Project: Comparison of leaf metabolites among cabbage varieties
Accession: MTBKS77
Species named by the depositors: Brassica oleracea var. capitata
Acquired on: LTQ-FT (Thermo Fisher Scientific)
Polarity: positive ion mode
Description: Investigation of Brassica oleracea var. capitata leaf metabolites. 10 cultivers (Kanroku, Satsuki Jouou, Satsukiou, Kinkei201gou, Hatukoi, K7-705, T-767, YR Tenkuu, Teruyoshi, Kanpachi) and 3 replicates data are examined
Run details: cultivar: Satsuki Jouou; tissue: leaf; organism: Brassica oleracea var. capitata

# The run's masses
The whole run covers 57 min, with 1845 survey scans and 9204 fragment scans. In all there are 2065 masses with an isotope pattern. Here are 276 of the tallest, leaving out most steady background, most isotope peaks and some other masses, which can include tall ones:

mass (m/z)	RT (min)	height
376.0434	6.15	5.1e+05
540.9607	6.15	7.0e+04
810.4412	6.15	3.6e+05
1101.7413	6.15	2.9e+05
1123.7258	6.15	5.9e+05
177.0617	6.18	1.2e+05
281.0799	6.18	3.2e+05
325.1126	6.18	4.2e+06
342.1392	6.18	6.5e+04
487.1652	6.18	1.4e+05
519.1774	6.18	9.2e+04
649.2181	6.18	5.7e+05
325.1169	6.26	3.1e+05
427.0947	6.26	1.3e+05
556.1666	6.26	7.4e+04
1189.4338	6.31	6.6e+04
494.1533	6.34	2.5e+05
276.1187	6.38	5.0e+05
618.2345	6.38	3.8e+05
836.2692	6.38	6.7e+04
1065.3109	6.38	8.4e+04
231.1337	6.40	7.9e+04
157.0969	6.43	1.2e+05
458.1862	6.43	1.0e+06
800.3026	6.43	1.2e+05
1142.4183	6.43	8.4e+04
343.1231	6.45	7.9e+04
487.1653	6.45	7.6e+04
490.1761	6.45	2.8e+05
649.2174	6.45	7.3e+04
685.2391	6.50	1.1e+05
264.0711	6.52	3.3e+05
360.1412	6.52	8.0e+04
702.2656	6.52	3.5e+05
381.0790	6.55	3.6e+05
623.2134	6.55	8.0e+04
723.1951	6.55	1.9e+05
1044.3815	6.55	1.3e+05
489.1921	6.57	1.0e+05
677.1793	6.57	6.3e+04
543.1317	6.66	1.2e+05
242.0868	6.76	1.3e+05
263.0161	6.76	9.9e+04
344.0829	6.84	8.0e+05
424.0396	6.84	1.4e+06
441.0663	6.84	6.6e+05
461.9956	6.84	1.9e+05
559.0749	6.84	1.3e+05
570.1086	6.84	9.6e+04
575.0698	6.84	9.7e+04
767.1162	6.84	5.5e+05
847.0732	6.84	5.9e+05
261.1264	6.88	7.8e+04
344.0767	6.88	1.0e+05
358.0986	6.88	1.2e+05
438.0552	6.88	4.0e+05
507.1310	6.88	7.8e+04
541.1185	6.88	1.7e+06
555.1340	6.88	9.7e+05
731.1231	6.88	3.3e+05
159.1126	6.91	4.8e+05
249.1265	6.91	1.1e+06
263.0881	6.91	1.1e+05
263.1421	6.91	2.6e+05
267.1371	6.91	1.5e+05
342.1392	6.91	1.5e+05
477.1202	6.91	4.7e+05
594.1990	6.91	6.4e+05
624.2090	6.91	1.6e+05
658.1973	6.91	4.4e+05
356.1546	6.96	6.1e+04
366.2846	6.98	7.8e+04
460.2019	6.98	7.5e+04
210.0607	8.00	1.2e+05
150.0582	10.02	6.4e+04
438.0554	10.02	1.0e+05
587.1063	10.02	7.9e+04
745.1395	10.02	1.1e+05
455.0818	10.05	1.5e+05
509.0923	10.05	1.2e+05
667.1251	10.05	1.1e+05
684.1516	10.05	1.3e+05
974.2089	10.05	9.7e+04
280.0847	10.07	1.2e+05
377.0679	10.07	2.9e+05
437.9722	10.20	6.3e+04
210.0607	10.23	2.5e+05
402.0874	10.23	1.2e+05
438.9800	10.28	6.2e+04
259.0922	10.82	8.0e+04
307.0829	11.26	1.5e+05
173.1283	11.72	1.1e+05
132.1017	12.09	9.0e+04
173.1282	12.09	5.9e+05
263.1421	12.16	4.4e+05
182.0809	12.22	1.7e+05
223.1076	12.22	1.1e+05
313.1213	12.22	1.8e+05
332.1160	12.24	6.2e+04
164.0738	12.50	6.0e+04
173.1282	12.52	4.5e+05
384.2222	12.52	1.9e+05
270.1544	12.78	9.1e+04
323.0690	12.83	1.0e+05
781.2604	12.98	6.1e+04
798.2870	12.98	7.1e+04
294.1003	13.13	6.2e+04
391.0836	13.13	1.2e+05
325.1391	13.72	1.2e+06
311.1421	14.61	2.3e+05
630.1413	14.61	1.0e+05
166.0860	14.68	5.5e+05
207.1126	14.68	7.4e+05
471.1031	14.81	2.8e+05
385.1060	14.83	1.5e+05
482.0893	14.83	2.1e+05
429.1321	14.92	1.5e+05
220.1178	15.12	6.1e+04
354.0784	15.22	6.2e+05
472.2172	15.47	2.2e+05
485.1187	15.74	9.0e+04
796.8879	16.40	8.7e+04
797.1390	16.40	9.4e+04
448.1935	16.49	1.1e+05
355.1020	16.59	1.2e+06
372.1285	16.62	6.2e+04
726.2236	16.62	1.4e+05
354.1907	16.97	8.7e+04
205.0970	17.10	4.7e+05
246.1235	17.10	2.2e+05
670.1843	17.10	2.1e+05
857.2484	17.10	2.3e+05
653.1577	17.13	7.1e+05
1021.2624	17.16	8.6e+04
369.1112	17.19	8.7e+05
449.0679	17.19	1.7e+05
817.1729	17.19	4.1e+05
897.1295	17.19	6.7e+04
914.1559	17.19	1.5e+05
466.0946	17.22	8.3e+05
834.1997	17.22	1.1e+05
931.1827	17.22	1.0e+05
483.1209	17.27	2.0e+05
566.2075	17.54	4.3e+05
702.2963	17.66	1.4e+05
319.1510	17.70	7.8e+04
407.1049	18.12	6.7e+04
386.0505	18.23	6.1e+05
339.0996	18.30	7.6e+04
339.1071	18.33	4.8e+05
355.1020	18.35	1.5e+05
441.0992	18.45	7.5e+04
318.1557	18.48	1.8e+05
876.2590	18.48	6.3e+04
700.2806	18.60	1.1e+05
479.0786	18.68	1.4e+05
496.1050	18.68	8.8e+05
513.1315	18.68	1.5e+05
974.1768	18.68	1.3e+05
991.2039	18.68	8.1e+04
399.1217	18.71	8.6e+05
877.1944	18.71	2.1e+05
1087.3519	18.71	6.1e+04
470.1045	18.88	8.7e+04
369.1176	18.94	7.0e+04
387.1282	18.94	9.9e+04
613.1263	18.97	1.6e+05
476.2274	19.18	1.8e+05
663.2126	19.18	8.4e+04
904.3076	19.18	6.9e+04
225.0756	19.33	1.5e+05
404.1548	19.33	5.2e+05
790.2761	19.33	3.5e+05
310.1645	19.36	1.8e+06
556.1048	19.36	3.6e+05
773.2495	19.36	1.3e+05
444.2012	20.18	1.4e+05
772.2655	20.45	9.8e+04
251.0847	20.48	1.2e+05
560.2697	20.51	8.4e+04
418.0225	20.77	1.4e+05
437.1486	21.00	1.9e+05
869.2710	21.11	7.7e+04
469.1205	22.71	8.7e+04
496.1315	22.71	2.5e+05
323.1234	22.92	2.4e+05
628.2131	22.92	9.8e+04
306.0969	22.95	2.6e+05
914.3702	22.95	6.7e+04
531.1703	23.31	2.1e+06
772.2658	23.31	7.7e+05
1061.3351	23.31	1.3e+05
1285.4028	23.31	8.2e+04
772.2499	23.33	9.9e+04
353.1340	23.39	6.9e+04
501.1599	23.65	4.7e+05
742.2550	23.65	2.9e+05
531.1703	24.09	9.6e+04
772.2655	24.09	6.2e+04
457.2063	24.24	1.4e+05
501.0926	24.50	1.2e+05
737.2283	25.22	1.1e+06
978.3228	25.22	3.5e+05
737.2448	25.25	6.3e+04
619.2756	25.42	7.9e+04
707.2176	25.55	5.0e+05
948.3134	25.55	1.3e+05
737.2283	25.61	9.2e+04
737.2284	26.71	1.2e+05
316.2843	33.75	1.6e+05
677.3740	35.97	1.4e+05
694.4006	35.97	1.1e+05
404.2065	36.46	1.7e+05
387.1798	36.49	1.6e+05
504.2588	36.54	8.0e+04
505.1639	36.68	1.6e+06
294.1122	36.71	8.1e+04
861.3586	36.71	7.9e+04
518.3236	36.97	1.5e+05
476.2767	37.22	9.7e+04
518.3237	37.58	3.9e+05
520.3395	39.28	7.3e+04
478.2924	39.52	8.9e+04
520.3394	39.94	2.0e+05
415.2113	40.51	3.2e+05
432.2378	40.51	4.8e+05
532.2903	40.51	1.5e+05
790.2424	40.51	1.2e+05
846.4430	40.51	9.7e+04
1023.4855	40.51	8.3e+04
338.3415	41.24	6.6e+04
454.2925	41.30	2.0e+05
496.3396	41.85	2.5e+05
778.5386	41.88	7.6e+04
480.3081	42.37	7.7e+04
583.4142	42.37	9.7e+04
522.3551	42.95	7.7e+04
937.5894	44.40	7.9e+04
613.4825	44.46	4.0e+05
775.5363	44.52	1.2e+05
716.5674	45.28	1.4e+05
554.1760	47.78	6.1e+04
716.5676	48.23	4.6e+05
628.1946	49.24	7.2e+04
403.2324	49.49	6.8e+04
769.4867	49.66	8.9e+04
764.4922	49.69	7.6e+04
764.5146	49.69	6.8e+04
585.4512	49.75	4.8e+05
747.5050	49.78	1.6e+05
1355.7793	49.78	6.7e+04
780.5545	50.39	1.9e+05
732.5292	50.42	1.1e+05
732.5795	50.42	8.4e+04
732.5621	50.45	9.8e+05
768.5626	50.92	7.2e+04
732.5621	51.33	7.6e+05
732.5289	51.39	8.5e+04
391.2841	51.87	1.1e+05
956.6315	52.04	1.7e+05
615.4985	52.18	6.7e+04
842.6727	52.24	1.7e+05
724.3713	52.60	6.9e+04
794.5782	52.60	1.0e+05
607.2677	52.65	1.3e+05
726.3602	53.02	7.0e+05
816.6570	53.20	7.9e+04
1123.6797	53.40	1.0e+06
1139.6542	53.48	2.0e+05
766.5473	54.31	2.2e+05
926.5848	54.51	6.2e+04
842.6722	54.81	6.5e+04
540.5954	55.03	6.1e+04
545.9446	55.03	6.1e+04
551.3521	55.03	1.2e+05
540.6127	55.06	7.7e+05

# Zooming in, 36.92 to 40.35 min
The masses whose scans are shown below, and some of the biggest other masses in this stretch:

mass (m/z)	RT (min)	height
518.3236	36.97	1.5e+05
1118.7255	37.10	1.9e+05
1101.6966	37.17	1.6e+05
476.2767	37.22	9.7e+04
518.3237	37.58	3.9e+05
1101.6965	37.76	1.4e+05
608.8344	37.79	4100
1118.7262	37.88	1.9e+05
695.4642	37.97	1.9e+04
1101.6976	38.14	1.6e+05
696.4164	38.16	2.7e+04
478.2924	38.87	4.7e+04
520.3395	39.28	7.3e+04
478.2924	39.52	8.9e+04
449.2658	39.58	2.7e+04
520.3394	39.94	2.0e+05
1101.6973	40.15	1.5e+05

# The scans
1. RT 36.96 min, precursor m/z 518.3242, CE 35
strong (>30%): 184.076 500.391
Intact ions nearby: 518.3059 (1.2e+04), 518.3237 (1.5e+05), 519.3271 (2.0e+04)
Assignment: A weak lead: LPC 18:3, C26H48NO7P, [M+H]+. A better scan would help confirm this.
Annotated peaks:
- 184.076: C12H10NO+

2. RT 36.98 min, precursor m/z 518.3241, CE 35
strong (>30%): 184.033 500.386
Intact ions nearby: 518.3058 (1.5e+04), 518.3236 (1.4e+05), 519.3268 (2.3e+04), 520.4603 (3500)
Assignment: Best ion formula, uncertain: C26H49NO7P+. A better scan would help confirm this. Much of the strong signal is not assigned to this ion.

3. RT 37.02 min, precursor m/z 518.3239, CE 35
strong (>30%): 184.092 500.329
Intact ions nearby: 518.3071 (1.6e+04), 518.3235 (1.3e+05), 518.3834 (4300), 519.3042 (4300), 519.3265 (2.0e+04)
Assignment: Best ion formula, uncertain: C26H49NO7P+. A better scan would help confirm this. Much of the strong signal is not assigned to this ion.

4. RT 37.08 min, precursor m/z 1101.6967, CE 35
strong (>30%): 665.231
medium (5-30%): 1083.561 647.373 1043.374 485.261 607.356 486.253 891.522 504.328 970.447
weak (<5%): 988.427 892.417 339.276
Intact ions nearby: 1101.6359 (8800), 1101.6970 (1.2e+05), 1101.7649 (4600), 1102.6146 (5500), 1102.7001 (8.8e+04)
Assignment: Tentatively Aureobasidin A, CCC(C)C1NC(=O)C2CCCN2C(=O)C(Cc2ccccc2)N(C)C(=O)C(Cc2ccccc2)NC(=O)C(C(C)C)N(C)C(=O)C(C(C)CC)OC(=O)C(C(C)(C)O)N(C)C(=O)C(CC(C)C)NC(=O)C(C(C)C)N(C)C1=O or a related isomer (C60H92N8O11, [M+H]+).
Annotated peaks:
- 891.522: C48H71N6O10+
- 665.231: C30H33N8O10+

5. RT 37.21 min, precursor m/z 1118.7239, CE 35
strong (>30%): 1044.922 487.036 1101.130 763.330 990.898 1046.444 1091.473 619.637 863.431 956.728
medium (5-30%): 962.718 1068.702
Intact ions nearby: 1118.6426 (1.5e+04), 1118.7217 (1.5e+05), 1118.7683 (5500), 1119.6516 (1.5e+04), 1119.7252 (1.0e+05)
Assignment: Best ion formula, uncertain: C60H96N9O11+. Another ion of the same compound would help confirm this. Much of the strong signal is not assigned to this ion.

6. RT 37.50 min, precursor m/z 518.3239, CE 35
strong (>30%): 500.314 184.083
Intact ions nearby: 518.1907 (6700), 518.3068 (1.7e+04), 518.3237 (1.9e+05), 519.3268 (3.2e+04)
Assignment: Best ion formula, uncertain: C26H49NO7P+. A better scan would help confirm this.
Annotated peaks:
- 500.314: C26H47NO6P+ (H2O lost)

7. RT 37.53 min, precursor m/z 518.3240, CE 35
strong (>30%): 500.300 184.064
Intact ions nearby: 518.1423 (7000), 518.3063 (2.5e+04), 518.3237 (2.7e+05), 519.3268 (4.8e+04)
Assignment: Best ion formula, uncertain: C26H49NO7P+. A better scan would help confirm this. Much of the strong signal is not assigned to this ion.

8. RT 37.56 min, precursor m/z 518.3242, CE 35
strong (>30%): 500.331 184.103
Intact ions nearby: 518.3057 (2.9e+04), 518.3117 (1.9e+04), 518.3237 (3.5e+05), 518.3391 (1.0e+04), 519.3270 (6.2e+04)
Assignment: Best ion formula, uncertain: C26H49NO7P+. A better scan would help confirm this. Much of the strong signal is not assigned to this ion.

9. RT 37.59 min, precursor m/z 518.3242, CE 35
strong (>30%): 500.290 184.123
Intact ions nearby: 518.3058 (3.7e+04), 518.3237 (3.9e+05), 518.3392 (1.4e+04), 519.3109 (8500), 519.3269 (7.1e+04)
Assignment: Best ion formula, uncertain: C26H49NO7P+. A better scan would help confirm this.

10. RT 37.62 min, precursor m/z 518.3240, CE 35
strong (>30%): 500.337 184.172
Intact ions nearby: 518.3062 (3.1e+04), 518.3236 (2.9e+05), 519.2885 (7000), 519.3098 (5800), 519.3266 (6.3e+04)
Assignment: Ion formula C26H49NO7P+; adduct and structure open. A better scan would help confirm this. Much of the strong signal is not assigned to this ion.

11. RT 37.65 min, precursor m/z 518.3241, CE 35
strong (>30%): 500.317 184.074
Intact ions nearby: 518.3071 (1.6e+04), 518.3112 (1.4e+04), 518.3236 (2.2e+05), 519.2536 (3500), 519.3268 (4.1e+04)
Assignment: Best ion formula, uncertain: C26H49NO7P+. A better scan would help confirm this.
Annotated peaks:
- 500.317: C26H47NO6P+ (H2O lost)

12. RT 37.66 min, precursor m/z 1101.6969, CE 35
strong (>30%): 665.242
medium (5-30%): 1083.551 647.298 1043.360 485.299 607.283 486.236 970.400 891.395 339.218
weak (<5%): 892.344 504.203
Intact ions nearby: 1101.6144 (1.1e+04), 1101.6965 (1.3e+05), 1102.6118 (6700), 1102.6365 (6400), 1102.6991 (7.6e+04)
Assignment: Tentatively Aureobasidin A, CCC(C)C1NC(=O)C2CCCN2C(=O)C(Cc2ccccc2)N(C)C(=O)C(Cc2ccccc2)NC(=O)C(C(C)C)N(C)C(=O)C(C(C)CC)OC(=O)C(C(C)(C)O)N(C)C(=O)C(CC(C)C)NC(=O)C(C(C)C)N(C)C1=O or a related isomer (C60H92N8O11, [M+H]+). A better scan would help confirm this.
Annotated peaks:
- 665.242: C33H37N4O11+

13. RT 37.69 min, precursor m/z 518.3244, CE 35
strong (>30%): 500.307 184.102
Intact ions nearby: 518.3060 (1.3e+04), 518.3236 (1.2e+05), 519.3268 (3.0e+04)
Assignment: Ion formula C26H49NO7P+; adduct and structure open. A better scan would help confirm this.

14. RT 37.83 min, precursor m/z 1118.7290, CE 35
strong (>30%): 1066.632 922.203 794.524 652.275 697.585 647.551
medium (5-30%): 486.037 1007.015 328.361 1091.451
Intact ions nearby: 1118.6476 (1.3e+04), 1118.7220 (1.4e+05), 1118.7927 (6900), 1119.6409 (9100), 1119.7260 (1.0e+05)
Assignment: Best ion formula, uncertain: C60H96N9O11+. Another ion of the same compound would help confirm this.

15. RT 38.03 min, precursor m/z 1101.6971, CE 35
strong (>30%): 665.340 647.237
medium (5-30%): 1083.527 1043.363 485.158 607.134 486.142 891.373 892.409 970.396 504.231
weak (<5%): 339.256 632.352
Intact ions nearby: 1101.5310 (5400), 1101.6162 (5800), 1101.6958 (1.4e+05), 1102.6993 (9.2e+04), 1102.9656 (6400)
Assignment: Tentatively Aureobasidin A, CCC(C)C1NC(=O)C2CCCN2C(=O)C(Cc2ccccc2)N(C)C(=O)C(Cc2ccccc2)NC(=O)C(C(C)C)N(C)C(=O)C(C(C)CC)OC(=O)C(C(C)(C)O)N(C)C(=O)C(CC(C)C)NC(=O)C(C(C)C)N(C)C1=O or a related isomer (C60H92N8O11, [M+H]+). A better scan would help confirm this.

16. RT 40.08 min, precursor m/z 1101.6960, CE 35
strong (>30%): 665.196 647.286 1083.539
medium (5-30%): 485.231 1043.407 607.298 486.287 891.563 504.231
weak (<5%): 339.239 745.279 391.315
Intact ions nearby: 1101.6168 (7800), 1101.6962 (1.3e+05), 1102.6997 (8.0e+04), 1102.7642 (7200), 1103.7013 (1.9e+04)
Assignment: Best ion formula, uncertain: C60H93N8O11+.
Annotated peaks:
- 665.196: C29H29N8O11+

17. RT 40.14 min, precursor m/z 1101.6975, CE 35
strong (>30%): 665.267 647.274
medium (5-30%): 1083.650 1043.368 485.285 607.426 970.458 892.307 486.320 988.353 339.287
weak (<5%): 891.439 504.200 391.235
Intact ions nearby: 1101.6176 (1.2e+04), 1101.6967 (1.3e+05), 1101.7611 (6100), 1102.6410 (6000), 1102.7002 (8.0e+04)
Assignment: Tentatively Aureobasidin A, CCC(C)C1NC(=O)C2CCCN2C(=O)C(Cc2ccccc2)N(C)C(=O)C(Cc2ccccc2)NC(=O)C(C(C)C)N(C)C(=O)C(C(C)CC)OC(=O)C(C(C)(C)O)N(C)C(=O)C(CC(C)C)NC(=O)C(C(C)C)N(C)C1=O or a related isomer (C60H92N8O11, [M+H]+). A better scan would help confirm this.

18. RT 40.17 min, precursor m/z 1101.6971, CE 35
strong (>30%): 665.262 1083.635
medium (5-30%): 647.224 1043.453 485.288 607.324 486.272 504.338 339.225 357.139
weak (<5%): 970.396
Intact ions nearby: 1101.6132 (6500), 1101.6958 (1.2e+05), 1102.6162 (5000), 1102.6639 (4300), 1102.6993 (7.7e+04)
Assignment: Tentatively Aureobasidin A, CCC(C)C1NC(=O)C2CCCN2C(=O)C(Cc2ccccc2)N(C)C(=O)C(Cc2ccccc2)NC(=O)C(C(C)C)N(C)C(=O)C(C(C)CC)OC(=O)C(C(C)(C)O)N(C)C(=O)C(CC(C)C)NC(=O)C(C(C)C)N(C)C1=O or a related isomer (C60H92N8O11, [M+H]+). A better scan would help confirm this.

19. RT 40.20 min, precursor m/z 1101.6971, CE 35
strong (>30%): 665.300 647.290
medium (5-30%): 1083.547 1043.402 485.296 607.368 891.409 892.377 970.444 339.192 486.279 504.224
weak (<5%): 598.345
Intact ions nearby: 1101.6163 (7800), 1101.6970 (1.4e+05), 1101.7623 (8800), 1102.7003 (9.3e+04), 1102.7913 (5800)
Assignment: Tentatively Aureobasidin A, CCC(C)C1NC(=O)C2CCCN2C(=O)C(Cc2ccccc2)N(C)C(=O)C(Cc2ccccc2)NC(=O)C(C(C)C)N(C)C(=O)C(C(C)CC)OC(=O)C(C(C)(C)O)N(C)C(=O)C(CC(C)C)NC(=O)C(C(C)C)N(C)C1=O or a related isomer (C60H92N8O11, [M+H]+). A better scan would help confirm this.

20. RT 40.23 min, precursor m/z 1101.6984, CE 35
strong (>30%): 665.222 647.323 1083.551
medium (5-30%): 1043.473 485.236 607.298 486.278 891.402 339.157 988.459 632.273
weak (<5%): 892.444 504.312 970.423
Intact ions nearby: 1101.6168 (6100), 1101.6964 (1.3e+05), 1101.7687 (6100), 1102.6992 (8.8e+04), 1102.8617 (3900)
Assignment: Tentatively Aureobasidin A, CCC(C)C1NC(=O)C2CCCN2C(=O)C(Cc2ccccc2)N(C)C(=O)C(Cc2ccccc2)NC(=O)C(C(C)C)N(C)C(=O)C(C(C)CC)OC(=O)C(C(C)(C)O)N(C)C(=O)C(CC(C)C)NC(=O)C(C(C)C)N(C)C1=O or a related isomer (C60H92N8O11, [M+H]+).
Annotated peaks:
- 665.222: C31H33N6O11+

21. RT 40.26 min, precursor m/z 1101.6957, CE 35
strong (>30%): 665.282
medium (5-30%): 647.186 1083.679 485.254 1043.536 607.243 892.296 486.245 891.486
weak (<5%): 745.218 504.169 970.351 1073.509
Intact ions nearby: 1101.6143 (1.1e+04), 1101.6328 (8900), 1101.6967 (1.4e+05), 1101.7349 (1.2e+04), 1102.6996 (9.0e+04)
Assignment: Tentatively Aureobasidin A, CCC(C)C1NC(=O)C2CCCN2C(=O)C(Cc2ccccc2)N(C)C(=O)C(Cc2ccccc2)NC(=O)C(C(C)C)N(C)C(=O)C(C(C)CC)OC(=O)C(C(C)(C)O)N(C)C(=O)C(CC(C)C)NC(=O)C(C(C)C)N(C)C1=O or a related isomer (C60H92N8O11, [M+H]+). A better scan would help confirm this.
Annotated peaks:
- 1083.679: C60H91N8O10+ (H2O lost)
- 891.486: C47H67N6O11+
- 665.282: C34H41N4O10+

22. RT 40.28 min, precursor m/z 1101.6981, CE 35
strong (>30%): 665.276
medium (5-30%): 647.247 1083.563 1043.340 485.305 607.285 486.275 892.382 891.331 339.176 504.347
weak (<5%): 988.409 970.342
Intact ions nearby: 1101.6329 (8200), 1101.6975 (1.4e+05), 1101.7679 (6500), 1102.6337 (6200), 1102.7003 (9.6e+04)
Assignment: Tentatively Aureobasidin A, CCC(C)C1NC(=O)C2CCCN2C(=O)C(Cc2ccccc2)N(C)C(=O)C(Cc2ccccc2)NC(=O)C(C(C)C)N(C)C(=O)C(C(C)CC)OC(=O)C(C(C)(C)O)N(C)C(=O)C(CC(C)C)NC(=O)C(C(C)C)N(C)C1=O or a related isomer (C60H92N8O11, [M+H]+). A better scan would help confirm this.

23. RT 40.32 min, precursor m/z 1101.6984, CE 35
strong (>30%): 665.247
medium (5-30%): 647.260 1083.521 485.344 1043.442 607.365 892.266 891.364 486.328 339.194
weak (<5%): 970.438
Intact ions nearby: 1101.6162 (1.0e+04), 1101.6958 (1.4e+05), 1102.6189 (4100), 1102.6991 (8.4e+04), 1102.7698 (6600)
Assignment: Tentatively Aureobasidin A, CCC(C)C1NC(=O)C2CCCN2C(=O)C(Cc2ccccc2)N(C)C(=O)C(Cc2ccccc2)NC(=O)C(C(C)C)N(C)C(=O)C(C(C)CC)OC(=O)C(C(C)(C)O)N(C)C(=O)C(CC(C)C)NC(=O)C(C(C)C)N(C)C1=O or a related isomer (C60H92N8O11, [M+H]+). A better scan would help confirm this.
Annotated peaks:
- 665.247: C33H37N4O11+

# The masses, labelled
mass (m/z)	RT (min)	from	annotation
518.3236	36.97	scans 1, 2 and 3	tentatively LPC 18:3, C26H48NO7P [M+H]+
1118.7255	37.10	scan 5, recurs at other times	tentatively C60H96N9O11+ (the spectrum may be mixed) (perhaps background, or a peak's tail)
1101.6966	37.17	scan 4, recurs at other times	tentatively Aureobasidin A or an isomer, C60H92N8O11 [M+H]+ (perhaps background, or a peak's tail)
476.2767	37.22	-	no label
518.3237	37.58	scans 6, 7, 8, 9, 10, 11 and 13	tentatively C26H49NO7P+
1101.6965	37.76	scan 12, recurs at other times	tentatively Aureobasidin A or an isomer, C60H92N8O11 [M+H]+ (perhaps background, or a peak's tail)
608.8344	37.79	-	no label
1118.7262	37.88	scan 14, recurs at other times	tentatively C60H96N9O11+ (perhaps background, or a peak's tail)
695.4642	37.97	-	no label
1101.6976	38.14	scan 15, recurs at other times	tentatively Aureobasidin A or an isomer, C60H92N8O11 [M+H]+ (perhaps background, or a peak's tail)
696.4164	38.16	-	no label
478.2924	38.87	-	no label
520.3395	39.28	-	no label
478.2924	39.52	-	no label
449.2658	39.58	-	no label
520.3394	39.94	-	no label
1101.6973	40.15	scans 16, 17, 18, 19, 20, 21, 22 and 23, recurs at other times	tentatively Aureobasidin A or an isomer, C60H92N8O11 [M+H]+ (perhaps background, or a peak's tail)